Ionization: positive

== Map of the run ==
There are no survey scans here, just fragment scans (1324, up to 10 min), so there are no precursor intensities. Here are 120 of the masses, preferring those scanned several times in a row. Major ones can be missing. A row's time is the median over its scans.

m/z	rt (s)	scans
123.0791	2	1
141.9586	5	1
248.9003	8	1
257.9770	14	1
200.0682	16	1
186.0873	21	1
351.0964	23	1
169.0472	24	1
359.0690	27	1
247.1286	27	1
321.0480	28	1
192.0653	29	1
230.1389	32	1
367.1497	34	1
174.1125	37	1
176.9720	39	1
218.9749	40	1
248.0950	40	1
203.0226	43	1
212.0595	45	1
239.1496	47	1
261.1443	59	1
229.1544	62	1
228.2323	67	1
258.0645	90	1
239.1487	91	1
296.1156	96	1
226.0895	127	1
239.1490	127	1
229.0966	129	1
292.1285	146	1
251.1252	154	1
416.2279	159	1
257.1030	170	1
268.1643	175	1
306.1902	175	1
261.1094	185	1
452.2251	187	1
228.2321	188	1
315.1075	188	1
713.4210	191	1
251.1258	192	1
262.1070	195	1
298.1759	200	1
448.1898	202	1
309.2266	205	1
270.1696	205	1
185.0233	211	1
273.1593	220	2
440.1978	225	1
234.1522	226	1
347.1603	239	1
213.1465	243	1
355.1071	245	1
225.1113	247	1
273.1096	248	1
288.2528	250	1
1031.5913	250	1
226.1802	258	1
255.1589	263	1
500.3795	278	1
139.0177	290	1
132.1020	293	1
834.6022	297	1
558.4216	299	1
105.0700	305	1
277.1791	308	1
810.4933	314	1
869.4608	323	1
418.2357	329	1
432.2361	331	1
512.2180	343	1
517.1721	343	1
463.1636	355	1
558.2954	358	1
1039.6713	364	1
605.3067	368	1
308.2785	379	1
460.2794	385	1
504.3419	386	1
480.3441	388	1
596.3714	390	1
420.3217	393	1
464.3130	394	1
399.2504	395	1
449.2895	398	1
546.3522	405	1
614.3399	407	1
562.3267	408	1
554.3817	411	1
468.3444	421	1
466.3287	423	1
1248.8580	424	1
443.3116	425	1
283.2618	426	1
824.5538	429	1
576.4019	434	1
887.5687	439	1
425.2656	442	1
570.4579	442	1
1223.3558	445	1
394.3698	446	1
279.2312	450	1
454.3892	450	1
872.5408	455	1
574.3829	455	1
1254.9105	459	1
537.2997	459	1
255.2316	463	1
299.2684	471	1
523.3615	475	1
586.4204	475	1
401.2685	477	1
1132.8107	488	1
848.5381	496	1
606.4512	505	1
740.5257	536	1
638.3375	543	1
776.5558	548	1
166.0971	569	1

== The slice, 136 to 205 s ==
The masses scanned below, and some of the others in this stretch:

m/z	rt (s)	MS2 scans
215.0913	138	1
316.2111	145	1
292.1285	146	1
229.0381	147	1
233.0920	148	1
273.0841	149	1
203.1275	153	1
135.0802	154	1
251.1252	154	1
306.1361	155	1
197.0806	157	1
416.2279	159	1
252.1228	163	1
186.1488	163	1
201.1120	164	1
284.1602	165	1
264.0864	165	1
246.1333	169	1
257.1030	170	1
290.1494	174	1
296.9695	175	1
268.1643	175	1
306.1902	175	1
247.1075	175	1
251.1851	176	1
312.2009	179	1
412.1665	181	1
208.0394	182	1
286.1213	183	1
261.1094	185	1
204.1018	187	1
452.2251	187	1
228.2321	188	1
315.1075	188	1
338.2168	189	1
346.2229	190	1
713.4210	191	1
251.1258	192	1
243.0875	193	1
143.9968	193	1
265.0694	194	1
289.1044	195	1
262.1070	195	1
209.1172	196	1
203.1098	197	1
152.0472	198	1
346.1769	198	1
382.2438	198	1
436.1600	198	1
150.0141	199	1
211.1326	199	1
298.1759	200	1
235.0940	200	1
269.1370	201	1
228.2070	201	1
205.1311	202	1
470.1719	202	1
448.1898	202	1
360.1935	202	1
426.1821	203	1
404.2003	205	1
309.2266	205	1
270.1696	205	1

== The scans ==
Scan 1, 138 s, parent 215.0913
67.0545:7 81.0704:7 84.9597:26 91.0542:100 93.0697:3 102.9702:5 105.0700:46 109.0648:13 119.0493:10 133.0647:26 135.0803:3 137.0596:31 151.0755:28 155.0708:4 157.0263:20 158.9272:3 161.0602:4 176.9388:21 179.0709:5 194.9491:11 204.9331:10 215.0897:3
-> C10H15O5+; most likely C10H14O5 as [M+H]+. No structure assigned.
Assigned peaks:
- 67.0545: C5H7+
- 81.0704: C6H9+
- 91.0542: C7H7+
- 105.0700: C8H9+
- 109.0648: C7H9O+
- 119.0493: C8H7O+
- 133.0647: C9H9O+
- 137.0596: C8H9O2+
- 151.0755: C9H11O2+
- 179.0709: C10H11O3+
- 215.0897: precursor
Chance of each structure for C10H14O5 [M+H]+:
- 0.20 Decarestrictine B, CC1CC2OC2C(O)CC(=O)CC(=O)O1
- 0.04 CC1C(O)CC2C(C(=O)O)=COC(O)C21
- 0.76 none of these

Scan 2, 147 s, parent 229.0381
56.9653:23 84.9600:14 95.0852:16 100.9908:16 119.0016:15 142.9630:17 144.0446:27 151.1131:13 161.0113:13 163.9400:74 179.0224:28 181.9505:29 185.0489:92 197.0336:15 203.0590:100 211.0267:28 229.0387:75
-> Precursor loses H2O to 211.0267, CO2 to 185.0489.

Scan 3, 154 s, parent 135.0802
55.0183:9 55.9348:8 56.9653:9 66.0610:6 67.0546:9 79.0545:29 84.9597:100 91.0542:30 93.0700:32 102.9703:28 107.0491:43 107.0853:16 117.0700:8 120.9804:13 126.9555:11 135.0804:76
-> Composition C9H11O+; not identified further.

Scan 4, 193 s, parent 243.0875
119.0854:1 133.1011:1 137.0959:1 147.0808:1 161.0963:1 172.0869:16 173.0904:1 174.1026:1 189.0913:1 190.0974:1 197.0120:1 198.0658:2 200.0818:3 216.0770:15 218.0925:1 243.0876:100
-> [M+H]+, C12H10N4O2, Cc1cc2nc3[nH]c(=O)[nH]c(=O)c3nc2cc1C, lumichrome [level 2].
Assigned peaks:
- 172.0869: C10H10N3+
- 198.0658: C11H8N3O+
- 200.0818: C11H10N3O+
- 216.0770: C11H10N3O2+
- 243.0876: precursor

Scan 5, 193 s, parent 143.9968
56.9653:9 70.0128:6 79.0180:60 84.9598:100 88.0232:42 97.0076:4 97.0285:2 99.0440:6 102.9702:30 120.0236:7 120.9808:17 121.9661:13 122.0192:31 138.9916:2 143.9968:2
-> Likely inorganic or metal-containing ion. This scan alone may not settle the call.

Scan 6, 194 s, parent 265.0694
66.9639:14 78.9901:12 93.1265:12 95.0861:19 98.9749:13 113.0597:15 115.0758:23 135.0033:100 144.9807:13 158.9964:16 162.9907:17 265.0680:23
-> Comes out with scan 4, and together they fit one molecule, C12H10N4O2, as [M+H]+ there and [M+Na]+ here. That would make the ion C12H10N4NaO2+.

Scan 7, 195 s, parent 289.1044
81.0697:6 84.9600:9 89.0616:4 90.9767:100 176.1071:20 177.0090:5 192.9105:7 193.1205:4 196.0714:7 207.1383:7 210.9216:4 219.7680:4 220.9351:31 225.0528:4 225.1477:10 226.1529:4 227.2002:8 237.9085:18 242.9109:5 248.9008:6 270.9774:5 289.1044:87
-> Composition C14H18NaO5+; not identified further. This ion alone may not settle the call. Some main peaks are unassigned, so the spectrum may be mixed.

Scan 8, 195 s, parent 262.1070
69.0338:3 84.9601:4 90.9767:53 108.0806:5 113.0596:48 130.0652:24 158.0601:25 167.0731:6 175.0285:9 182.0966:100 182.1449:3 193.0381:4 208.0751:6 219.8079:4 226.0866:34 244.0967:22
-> C14H16NO4+; most likely C14H15NO4 as [M+H]+. No structure assigned.
Assigned peaks:
- 108.0806: C7H10N+
- 113.0596: C6H9O2+
- 130.0652: C9H8N+
- 158.0601: C10H8NO+
- 182.0966: C13H12N+
- 208.0751: C14H10NO+
- 226.0866: C14H12NO2+
- 244.0967: C14H14NO3+

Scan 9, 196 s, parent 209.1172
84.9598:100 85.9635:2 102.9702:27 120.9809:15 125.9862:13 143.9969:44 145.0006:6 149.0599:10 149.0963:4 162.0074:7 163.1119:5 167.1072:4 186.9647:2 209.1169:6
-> Composition C12H17O3+; not identified further. This scan alone may not settle the call. Some main peaks are unassigned, so the spectrum may be mixed.

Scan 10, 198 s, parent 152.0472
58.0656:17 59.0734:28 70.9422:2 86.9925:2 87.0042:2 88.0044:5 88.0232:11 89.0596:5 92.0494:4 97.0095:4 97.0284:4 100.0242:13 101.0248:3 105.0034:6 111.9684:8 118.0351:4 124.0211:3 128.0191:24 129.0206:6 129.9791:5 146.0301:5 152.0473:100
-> Best ion formula, uncertain: C6H11KNO+. This ion alone may not settle the call.

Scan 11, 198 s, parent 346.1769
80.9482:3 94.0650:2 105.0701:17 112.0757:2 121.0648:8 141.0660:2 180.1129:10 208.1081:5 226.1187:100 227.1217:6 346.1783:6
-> By mass alone: 121.0648 C8H9O+, 105.0701 C8H9+. Ranked ion formulas (unconfirmed): C18H24N3O4+ 0.13.

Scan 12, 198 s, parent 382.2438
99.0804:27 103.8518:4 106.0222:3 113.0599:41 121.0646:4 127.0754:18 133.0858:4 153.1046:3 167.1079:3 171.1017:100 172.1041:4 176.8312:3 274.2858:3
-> Ranked ion formulas (unconfirmed): C17H36NO8+ 0.62. Top candidate: [M+NH4]+ of C17H32O8. Under C17H36NO8+: fragments: 171.1017 C9H15O3+, 127.0754 C7H11O2+, 121.0646 C8H9O+, 113.0599 C6H9O2+, 99.0804 C6H11O+.

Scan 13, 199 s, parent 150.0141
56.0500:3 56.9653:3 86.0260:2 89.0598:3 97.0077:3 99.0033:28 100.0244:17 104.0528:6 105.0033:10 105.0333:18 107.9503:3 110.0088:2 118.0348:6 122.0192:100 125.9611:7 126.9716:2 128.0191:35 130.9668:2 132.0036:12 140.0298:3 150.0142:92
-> Precursor loses H2O to 132.0036, CO to 122.0192.

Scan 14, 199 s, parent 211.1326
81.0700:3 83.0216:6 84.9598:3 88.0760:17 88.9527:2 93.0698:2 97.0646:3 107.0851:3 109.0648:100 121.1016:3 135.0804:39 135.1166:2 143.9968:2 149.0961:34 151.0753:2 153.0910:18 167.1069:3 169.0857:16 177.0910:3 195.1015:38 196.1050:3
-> C12H19O3+; most likely C12H18O3 as [M+H]+. No structure assigned.
Assigned peaks:
- 109.0648: C7H9O+
- 135.0804: C9H11O+
- 149.0961: C10H13O+
- 153.0910: C9H13O2+
- 169.0857: C9H13O3+
- 195.1015: C11H15O3+

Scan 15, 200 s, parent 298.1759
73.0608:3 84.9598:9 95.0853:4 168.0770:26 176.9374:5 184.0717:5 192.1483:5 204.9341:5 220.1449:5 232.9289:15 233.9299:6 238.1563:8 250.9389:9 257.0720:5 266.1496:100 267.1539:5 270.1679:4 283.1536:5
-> Precursor loses CH4O to 266.1496. Ranked ion formulas (unconfirmed): C14H24N3O4+ 0.18.

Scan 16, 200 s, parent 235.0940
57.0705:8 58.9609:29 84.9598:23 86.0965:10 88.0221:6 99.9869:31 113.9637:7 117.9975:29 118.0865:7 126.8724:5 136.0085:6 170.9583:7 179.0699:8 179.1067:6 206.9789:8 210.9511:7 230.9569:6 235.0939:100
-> By mass alone: 118.0865 C5H12NO2+, 86.0965 C5H12N+, 57.0705 C4H9+. Often a marker: 86.0965 (leucine or isoleucine immonium); isomers are possible.

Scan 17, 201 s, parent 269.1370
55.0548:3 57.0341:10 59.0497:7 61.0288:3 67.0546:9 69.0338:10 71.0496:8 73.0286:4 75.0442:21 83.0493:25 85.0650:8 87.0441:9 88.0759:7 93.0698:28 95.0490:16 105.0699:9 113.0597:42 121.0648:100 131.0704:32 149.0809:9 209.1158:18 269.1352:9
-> Precursor loses C2H4O2 to 209.1158. By mass alone: 149.0809 C6H13O4+, 131.0704 C6H11O3+, 121.0648 C8H9O+, 113.0597 C6H9O2+, 105.0699 C8H9+, 95.0490 C6H7O+, 93.0698 C7H9+, 88.0759 C4H10NO+, 87.0441 C4H7O2+, 85.0650 C5H9O+, 83.0493 C5H7O+, 75.0442 C3H7O2+, 71.0496 C4H7O+, 69.0338 C4H5O+, 67.0546 C5H7+, 59.0497 C3H7O+, 57.0341 C3H5O+. Ranked ion formulas (unconfirmed): C14H21O5+ 0.22.

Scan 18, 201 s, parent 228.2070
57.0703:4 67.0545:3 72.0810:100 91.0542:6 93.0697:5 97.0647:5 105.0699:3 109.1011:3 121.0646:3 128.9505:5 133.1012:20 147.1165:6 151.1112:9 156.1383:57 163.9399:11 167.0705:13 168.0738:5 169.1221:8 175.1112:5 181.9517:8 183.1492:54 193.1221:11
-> Best ion formula, uncertain: C12H26N3O+.
Assigned peaks:
- 57.0703: C4H9+
- 72.0810: C4H10N+
- 91.0542: C7H7+
- 93.0697: C7H9+
- 97.0647: C6H9O+
- 156.1383: C9H18NO+
- 183.1492: C10H19N2O+

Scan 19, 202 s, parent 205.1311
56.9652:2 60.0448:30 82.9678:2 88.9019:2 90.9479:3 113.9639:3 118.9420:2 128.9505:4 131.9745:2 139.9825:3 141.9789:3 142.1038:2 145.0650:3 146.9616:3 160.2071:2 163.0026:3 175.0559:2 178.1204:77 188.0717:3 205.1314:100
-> Composition C10H18N2NaO+; not identified further. This scan alone may not settle the call.
Assigned peaks:
- 60.0448: C2H6NO+
- 178.1204: C9H17NNaO+
- 205.1314: precursor

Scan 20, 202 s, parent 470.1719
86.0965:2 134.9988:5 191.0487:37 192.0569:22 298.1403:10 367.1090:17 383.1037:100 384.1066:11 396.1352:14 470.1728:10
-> Ranked ion formulas (unconfirmed): C25H29NO6P+ 0.48.

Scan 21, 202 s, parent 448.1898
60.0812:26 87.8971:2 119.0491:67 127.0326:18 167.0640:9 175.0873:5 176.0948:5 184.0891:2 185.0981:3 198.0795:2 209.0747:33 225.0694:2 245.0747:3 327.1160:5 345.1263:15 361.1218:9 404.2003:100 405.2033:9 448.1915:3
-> Precursor loses CO2 to 404.2003. Ranked ion formulas (unconfirmed): C22H30N3O5S+ 0.62. Top candidate: [M+H]+ of C22H29N3O5S. Under C22H30N3O5S+: assigned ions: 404.2003 C21H30N3O3S+, 361.1218 C18H21N2O4S+, 345.1263 C18H21N2O3S+, 327.1160 C18H19N2O2S+, 209.0747 C10H13N2OS+, 175.0873 C10H11N2O+, 167.0640 C8H11N2S+, 127.0326 C5H7N2S+, 119.0491 C8H7O+, 60.0812 C3H10N+.

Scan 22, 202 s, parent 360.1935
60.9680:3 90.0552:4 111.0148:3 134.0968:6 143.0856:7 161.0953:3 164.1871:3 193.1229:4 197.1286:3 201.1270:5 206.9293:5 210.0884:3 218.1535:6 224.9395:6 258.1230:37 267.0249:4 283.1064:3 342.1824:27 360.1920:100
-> Best ion formula, uncertain: C19H26N3O4+.
Assigned peaks:
- 90.0552: C3H8NO2+
- 134.0968: C9H12N+
- 143.0856: C11H11+
- 161.0953: C11H13O+
- 193.1229: C12H17O2+
- 197.1286: C10H17N2O2+
- 201.1270: C14H17O+
- 218.1535: C14H20NO+
- 258.1230: C14H16N3O2+
- 342.1824: C19H24N3O3+
- 360.1920: precursor

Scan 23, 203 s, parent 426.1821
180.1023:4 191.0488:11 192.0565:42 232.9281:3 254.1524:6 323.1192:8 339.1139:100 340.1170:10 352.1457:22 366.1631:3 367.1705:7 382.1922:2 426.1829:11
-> Ranked ion formulas (unconfirmed): C24H29NO4P+ 0.30.

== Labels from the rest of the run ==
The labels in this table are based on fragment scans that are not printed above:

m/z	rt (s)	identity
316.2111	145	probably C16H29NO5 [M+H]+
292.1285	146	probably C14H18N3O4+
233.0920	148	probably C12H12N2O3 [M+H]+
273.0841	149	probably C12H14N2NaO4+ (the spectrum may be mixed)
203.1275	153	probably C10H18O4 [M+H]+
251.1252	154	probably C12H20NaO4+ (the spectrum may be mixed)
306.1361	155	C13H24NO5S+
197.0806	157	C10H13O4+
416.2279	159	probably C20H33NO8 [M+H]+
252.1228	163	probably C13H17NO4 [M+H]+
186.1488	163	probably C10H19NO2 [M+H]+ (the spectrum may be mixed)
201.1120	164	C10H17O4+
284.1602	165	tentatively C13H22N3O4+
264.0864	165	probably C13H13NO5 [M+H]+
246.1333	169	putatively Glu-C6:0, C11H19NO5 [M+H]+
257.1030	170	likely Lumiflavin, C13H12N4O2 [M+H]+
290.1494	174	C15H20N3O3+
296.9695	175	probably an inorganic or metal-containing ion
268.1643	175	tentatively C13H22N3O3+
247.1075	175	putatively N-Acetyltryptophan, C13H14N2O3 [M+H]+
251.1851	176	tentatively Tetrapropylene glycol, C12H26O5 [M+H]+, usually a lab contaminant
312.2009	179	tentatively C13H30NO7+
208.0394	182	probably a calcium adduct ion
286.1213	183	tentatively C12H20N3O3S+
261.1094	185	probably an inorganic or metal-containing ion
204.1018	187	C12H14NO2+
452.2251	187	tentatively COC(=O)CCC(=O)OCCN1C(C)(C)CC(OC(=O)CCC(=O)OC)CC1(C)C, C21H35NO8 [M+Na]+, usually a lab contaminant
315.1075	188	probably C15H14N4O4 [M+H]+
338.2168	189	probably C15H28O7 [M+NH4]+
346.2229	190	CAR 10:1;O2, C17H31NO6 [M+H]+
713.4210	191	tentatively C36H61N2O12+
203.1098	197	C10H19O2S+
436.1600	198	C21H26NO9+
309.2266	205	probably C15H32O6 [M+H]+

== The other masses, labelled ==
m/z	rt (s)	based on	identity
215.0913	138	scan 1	probably C10H14O5 [M+H]+
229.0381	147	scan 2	not assigned
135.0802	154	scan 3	probably C9H11O+
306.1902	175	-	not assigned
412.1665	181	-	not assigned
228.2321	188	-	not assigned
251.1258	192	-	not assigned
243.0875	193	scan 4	putatively lumichrome, C12H10N4O2 [M+H]+
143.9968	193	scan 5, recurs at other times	probably an inorganic or metal-containing ion (perhaps background, or a peak's tail)
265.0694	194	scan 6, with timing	probably [M+Na]+ of the molecule that gives 243.0875 (putatively lumichrome)
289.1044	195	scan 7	probably C14H18NaO5+ (the spectrum may be mixed)
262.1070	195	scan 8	probably C14H15NO4 [M+H]+
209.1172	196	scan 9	probably C12H17O3+ (the spectrum may be mixed)
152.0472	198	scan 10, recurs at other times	tentatively C6H11KNO+ (perhaps background, or a peak's tail)
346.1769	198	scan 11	not assigned
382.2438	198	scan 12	not assigned
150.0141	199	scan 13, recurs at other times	not assigned (perhaps background, or a peak's tail)
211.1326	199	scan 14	probably C12H18O3 [M+H]+
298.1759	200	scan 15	not assigned
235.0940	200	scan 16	not assigned
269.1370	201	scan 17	not assigned
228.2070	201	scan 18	tentatively C12H26N3O+
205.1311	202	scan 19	probably C10H18N2NaO+
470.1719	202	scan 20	not assigned
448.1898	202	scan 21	not assigned
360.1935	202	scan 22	tentatively C19H26N3O4+
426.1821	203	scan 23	not assigned
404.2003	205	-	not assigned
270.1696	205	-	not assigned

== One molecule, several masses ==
- At 193 s, 2 masses probably come from one molecule, putatively lumichrome (C12H10N4O2): 243.0875 [M+H]+ and 265.0694 [M+Na]+.